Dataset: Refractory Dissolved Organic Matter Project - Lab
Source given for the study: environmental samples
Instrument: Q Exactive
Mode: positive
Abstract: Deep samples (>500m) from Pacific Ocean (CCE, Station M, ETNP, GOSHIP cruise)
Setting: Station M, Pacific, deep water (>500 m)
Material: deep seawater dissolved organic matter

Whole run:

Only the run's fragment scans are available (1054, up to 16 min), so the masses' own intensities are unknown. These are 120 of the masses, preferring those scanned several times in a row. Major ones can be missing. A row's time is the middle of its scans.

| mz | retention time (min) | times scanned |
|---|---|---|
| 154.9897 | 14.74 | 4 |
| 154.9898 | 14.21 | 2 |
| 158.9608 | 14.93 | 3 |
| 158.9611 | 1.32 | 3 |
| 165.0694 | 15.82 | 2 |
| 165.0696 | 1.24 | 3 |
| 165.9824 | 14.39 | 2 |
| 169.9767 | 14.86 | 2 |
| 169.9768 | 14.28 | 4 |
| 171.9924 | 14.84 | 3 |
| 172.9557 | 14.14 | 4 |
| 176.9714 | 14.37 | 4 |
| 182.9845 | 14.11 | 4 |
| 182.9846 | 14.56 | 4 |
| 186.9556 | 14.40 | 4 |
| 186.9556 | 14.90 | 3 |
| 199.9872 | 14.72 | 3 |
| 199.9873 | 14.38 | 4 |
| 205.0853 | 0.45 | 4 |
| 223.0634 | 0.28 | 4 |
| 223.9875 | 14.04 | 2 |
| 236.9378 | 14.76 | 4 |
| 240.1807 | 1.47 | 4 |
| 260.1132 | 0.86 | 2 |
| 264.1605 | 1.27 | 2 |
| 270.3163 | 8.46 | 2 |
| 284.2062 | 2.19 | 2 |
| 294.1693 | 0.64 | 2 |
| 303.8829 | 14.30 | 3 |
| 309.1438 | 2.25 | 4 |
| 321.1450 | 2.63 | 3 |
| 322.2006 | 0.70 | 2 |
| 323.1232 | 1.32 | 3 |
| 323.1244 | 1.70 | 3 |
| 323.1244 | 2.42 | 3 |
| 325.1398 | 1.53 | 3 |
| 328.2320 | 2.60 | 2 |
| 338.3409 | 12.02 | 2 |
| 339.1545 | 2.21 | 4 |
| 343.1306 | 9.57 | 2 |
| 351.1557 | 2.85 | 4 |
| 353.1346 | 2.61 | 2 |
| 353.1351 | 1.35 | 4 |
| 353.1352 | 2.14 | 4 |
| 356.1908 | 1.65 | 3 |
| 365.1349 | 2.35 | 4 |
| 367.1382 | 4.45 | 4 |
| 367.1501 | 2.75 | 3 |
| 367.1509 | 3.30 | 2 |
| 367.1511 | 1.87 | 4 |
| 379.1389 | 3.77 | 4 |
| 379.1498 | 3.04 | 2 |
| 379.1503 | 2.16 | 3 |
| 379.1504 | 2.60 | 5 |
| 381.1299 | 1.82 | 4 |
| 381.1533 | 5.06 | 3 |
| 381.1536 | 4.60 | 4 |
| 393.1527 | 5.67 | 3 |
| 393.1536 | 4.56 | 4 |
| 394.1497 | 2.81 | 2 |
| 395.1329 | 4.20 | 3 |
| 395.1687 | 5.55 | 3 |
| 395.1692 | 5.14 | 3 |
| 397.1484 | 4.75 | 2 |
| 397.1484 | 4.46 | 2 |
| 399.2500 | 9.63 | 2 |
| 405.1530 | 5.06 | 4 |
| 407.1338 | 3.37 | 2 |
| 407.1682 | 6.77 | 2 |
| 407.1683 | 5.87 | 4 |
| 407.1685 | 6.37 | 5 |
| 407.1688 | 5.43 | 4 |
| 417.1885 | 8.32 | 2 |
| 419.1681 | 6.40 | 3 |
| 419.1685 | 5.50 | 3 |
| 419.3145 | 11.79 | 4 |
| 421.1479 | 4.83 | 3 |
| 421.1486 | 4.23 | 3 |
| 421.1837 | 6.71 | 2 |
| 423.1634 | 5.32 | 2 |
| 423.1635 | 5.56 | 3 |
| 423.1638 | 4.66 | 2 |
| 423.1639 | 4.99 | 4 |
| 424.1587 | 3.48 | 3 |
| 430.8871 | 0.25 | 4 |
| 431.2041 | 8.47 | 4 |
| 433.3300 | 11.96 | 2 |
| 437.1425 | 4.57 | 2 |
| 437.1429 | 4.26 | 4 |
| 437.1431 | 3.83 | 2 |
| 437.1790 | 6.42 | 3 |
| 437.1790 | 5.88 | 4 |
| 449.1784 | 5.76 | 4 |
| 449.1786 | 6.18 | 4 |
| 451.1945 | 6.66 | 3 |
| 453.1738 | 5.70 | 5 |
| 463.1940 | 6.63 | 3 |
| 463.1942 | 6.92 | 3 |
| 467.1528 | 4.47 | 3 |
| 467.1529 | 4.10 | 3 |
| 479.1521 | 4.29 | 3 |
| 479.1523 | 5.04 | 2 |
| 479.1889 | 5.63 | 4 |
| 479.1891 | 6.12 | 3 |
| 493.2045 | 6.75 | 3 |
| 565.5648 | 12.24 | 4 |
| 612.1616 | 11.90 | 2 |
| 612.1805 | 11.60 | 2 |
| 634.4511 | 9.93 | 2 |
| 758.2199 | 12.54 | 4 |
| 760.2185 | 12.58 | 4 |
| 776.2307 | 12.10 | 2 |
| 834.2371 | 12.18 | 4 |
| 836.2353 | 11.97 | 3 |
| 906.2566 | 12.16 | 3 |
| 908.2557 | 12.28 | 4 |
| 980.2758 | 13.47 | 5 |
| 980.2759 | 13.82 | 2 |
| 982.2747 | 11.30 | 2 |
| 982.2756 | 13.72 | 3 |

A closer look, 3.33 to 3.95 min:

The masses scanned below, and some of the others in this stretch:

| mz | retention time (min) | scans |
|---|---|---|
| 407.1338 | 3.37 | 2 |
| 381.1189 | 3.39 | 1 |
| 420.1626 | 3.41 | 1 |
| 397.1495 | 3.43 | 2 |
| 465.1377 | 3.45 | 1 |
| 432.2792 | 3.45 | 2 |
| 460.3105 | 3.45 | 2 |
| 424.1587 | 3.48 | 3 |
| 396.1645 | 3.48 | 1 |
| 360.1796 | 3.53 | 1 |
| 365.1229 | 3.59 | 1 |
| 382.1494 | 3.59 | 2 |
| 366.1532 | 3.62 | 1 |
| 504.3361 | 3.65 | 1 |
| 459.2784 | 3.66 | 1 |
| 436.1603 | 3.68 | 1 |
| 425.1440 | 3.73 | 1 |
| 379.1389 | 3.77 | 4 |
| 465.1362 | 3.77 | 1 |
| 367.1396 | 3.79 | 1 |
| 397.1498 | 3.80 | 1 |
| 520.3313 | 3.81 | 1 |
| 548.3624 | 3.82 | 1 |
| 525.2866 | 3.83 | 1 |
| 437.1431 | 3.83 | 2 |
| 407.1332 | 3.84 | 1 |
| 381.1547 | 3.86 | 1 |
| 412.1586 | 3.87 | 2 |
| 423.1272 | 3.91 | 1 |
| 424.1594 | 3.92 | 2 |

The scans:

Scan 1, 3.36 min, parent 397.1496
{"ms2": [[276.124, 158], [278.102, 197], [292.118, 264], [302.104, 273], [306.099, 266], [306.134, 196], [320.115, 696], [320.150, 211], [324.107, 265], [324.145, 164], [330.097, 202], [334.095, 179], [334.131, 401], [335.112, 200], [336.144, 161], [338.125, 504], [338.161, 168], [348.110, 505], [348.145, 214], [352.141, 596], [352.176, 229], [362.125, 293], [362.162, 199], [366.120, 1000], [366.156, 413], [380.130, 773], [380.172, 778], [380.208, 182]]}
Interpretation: Likely metal adduct ion. This scan alone may not settle the call.

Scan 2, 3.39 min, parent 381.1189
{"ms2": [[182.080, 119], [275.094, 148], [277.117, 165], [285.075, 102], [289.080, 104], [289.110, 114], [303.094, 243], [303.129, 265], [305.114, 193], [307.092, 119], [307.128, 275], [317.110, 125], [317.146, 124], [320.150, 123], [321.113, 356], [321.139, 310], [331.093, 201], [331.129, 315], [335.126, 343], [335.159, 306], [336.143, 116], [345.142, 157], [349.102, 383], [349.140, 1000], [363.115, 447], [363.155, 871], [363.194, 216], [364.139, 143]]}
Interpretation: Likely metal adduct ion.

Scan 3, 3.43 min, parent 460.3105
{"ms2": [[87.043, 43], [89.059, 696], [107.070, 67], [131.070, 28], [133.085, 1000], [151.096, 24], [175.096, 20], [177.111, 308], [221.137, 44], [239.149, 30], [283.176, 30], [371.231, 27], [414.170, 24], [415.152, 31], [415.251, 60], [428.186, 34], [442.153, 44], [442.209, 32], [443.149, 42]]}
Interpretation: [M+NH4]+ of C20H42O10; best candidate, uncertain: PEG-10EO, CCOCCOCCOCCOCCOCCOCCOCCOCCOCCO.
Peak assignments: 87.043 C4H7O2+; 89.059 C4H9O2+; 107.070 C4H11O3+; 133.085 C6H13O3+; 177.111 C8H17O4+; 221.137 C10H21O5+; 415.251 C18H39O10+ (C2H7N lost)
Ranked candidates for C20H42O10 [M+NH4]+: PEG-10EO, CCOCCOCCOCCOCCOCCOCCOCCOCCOCCO, p=53%; other, p=47%

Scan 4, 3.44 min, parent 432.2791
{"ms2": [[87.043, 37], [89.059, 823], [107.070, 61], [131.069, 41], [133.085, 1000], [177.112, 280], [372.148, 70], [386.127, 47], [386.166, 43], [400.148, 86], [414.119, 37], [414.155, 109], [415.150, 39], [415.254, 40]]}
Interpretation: Likely Nonaethylene glycol, OCCOCCOCCOCCOCCOCCOCCOCCOCCO (C18H38O10, [M+NH4]+). Class: Organooxygen compounds.
Peak assignments: 89.059 C4H9O2+; 107.070 C4H11O3+; 131.069 C6H11O3+; 133.085 C6H13O3+; 177.112 C8H17O4+
Ranked candidates for C18H38O10 [M+NH4]+: Nonaethylene glycol, OCCOCCOCCOCCOCCOCCOCCOCCOCCO, p=86%; other, p=14%

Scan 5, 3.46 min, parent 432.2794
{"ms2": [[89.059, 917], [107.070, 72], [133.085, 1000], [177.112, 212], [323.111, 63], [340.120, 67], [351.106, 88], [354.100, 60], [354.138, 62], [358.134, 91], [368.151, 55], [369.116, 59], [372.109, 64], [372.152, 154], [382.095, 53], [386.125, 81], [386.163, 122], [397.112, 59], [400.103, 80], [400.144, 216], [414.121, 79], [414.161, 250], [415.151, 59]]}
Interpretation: Ion formula probably C18H42NO10+. This ion alone may not settle the call.
Peak assignments: 89.059 C4H9O2+; 107.070 C4H11O3+; 133.085 C6H13O3+; 177.112 C8H17O4+

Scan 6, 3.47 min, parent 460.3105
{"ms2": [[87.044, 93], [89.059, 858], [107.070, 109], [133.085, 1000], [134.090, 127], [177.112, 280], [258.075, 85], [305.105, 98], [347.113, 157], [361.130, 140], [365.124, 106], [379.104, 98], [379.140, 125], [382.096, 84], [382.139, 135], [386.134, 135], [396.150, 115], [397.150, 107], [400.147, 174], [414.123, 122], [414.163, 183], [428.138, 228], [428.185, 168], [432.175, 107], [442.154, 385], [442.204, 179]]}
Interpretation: Ion formula probably C20H46NO10+. This scan alone may not settle the call.

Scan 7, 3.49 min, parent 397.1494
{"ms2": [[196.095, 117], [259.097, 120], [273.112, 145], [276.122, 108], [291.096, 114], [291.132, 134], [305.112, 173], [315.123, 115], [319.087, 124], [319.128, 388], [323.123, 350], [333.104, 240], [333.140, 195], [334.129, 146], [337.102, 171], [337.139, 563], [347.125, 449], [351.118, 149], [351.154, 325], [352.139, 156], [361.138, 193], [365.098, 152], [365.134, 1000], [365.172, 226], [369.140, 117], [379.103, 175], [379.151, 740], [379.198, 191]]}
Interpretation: Likely metal adduct ion.

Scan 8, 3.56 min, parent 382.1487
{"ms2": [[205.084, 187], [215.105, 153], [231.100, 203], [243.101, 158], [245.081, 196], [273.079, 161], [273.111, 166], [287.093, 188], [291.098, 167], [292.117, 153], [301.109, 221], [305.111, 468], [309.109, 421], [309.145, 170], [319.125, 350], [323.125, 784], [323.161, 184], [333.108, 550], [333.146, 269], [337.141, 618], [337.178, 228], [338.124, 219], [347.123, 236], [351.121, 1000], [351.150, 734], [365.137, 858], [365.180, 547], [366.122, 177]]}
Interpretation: Ion formula probably C18H24NO8+. This ion alone may not settle the call. Much of the strong signal is not assigned to this ion.

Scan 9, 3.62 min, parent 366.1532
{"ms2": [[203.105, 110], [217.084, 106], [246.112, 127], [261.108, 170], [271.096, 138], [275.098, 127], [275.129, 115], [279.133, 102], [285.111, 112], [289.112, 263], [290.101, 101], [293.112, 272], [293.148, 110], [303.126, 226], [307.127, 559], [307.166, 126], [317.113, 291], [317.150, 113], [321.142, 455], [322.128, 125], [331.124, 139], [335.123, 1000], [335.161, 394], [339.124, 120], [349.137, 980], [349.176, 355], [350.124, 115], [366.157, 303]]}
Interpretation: Ion formula probably C18H24NO7+. Much of the strong signal is not assigned to this ion.

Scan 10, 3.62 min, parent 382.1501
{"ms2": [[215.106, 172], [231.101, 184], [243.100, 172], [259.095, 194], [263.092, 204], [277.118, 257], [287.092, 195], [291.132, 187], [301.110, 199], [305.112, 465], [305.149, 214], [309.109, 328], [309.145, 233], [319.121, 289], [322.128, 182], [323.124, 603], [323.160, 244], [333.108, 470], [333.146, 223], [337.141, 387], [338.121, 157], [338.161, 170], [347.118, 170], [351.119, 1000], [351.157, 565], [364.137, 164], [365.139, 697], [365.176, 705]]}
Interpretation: Mass differences fit CO2 to 338.161, C2H4O2 to 322.128.

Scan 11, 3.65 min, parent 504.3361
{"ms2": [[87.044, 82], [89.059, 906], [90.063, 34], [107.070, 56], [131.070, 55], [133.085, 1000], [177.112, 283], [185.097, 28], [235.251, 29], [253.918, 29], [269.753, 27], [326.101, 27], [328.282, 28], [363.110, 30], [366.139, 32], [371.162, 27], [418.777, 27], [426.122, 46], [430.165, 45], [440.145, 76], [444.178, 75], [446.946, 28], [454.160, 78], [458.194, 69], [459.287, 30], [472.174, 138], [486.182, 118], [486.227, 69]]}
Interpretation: Ion C22H50NO11+, likely [M+NH4]+ of C22H46O11; structure open. This scan alone may not settle the call.
Peak assignments: 87.044 C4H7O2+; 89.059 C4H9O2+; 107.070 C4H11O3+; 131.070 C6H11O3+; 133.085 C6H13O3+; 177.112 C8H17O4+
Ranked candidates for C22H46O11 [M+NH4]+: CCOCCOCCOCCOCCOCCOCCOCCOCCOCCOCCO, p=7%; OCCOCCOCCOCCOCCCCOCCOCCOCCOCCOCCO, p=5%; other, p=88%

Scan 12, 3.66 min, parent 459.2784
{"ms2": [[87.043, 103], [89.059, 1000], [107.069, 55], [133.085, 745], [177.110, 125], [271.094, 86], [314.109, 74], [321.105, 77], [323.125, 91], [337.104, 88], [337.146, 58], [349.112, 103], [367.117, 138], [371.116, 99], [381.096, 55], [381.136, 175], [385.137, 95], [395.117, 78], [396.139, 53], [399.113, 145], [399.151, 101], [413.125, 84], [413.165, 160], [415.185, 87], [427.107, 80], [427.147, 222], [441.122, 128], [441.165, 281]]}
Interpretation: Likely decaethylene glycol, OCCOCCOCCOCCOCCOCCOCCOCCOCCOCCO (C20H42O11, [M+H]+).
Peak assignments: 87.043 C4H7O2+; 89.059 C4H9O2+; 107.069 C4H11O3+; 133.085 C6H13O3+
Ranked candidates for C20H42O11 [M+H]+: decaethylene glycol, OCCOCCOCCOCCOCCOCCOCCOCCOCCOCCO, p=79%; other, p=21%

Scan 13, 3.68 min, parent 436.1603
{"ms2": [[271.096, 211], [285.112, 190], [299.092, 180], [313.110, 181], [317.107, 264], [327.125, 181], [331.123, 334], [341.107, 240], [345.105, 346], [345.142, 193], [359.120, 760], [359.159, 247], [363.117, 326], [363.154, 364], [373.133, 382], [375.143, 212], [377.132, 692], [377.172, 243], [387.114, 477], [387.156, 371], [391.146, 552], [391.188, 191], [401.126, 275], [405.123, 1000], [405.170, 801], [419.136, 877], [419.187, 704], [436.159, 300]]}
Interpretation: Ion formula probably C21H26NO9+.

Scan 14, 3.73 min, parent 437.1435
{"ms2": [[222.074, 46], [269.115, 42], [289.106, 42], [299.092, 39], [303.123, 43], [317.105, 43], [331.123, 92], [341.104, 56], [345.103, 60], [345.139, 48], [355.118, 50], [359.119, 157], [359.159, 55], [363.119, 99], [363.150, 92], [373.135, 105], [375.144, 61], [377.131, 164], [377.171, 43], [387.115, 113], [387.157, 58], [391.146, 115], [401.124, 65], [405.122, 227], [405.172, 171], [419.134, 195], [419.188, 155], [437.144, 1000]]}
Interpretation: Ion formula probably C21H25O10+. This scan alone may not settle the call.

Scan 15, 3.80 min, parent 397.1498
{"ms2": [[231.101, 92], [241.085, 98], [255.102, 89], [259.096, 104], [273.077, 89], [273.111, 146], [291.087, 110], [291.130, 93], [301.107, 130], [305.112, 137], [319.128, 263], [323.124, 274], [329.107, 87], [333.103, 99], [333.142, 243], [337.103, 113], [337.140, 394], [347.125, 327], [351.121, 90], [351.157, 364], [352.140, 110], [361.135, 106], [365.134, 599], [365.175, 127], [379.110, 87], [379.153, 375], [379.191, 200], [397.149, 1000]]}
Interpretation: Likely metal adduct ion.

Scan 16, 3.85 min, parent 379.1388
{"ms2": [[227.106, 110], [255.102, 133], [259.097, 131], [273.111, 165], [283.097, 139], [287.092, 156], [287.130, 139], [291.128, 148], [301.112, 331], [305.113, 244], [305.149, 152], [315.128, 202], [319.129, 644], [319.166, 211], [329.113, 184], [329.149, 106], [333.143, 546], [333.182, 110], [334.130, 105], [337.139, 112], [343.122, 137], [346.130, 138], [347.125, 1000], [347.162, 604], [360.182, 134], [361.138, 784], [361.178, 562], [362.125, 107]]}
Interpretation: The ion is C19H23O8+. This scan alone may not settle the call.

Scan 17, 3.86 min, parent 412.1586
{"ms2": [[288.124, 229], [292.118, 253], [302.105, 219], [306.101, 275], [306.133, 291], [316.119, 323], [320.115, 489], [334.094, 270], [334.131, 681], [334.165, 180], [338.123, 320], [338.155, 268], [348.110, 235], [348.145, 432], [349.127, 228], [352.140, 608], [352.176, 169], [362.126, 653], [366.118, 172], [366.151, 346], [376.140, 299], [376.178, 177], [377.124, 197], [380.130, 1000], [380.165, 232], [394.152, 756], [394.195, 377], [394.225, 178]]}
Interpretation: Ion formula probably C19H26NO9+. This ion alone may not settle the call.

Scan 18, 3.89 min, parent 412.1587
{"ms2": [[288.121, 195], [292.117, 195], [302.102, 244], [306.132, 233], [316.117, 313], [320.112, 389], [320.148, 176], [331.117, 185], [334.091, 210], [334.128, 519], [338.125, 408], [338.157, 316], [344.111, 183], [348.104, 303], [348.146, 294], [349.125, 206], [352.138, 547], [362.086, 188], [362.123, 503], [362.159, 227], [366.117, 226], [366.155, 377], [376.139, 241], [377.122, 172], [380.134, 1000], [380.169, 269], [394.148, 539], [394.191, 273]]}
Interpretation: Ion formula probably C19H26NO9+. This ion alone may not settle the call.
Peak assignments: 288.121 C16H18NO4+ (C3H8O5 lost); 292.117 C15H18NO5+ (C4H8O4 lost); 302.102 C16H16NO5+; 306.132 C16H20NO5+ (C3H6O4 lost); 316.117 C17H18NO5+; 320.112 C16H18NO6+ (C3H8O3 lost); 320.148 C17H22NO5+ (C2H4O4 lost); 331.117 C18H19O6+; 334.091 C16H16NO7+; 334.128 C17H20NO6+ (C2H6O3 lost); 344.111 C18H18NO6+; 352.138 C17H22NO7+ (C2H4O2 lost); 362.123 C18H20NO7+; 366.117 C17H20NO8+ (C2H6O lost); 377.122 C19H21O8+ (H2O + NH3 lost); 394.148 C19H24NO8+ (H2O lost)

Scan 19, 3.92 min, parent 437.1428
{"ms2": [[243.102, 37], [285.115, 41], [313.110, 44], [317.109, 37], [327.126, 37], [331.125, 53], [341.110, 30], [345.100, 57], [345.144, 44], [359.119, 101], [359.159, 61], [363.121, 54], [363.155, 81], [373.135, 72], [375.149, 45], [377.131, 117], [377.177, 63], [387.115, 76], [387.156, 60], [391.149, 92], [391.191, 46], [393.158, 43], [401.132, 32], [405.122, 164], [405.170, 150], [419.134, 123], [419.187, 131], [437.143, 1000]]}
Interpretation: Ion formula probably C21H25O10+. This scan alone may not settle the call.

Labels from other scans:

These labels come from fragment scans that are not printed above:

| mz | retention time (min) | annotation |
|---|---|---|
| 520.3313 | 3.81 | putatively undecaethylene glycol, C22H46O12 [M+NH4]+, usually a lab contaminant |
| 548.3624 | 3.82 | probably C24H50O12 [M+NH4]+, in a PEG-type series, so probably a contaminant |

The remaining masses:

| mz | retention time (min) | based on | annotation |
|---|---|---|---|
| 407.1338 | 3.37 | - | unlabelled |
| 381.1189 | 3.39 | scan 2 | probably a metal adduct ion |
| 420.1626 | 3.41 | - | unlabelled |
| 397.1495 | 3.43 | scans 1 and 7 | probably a metal adduct ion |
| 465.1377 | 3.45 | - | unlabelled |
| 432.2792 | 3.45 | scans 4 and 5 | likely Nonaethylene glycol, C18H38O10 [M+NH4]+, usually a lab contaminant |
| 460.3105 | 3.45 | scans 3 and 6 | tentatively PEG-10EO, C20H42O10 [M+NH4]+, usually a lab contaminant |
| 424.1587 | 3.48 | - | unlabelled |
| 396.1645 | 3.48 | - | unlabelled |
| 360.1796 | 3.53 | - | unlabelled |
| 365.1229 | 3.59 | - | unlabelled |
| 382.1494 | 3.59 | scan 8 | tentatively C18H24NO8+ (the spectrum may be mixed) |
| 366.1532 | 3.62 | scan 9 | tentatively C18H24NO7+ (the spectrum may be mixed) |
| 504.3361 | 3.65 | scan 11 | probably C22H46O11 [M+NH4]+, in a PEG-type series, so probably a contaminant |
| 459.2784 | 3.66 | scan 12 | likely decaethylene glycol, C20H42O11 [M+H]+, usually a lab contaminant |
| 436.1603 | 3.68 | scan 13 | tentatively C21H26NO9+ |
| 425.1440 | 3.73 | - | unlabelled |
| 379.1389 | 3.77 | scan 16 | probably C19H23O8+ |
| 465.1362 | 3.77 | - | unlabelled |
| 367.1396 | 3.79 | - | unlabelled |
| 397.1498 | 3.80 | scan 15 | probably a metal adduct ion |
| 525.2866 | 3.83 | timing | probably [M+Na]+ of the molecule that gives 520.3313 (putatively undecaethylene glycol), usually a lab contaminant |
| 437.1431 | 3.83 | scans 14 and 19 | tentatively C21H25O10+ |
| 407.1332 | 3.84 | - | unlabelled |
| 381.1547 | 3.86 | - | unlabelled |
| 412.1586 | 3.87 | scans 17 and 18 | tentatively C19H26NO9+ |
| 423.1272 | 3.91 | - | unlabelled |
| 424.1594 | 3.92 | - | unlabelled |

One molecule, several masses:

- At 3.81 min, 2 masses probably come from one molecule, putatively undecaethylene glycol (C22H46O12), usually a lab contaminant: 520.3313 [M+NH4]+ and 525.2866 [M+Na]+.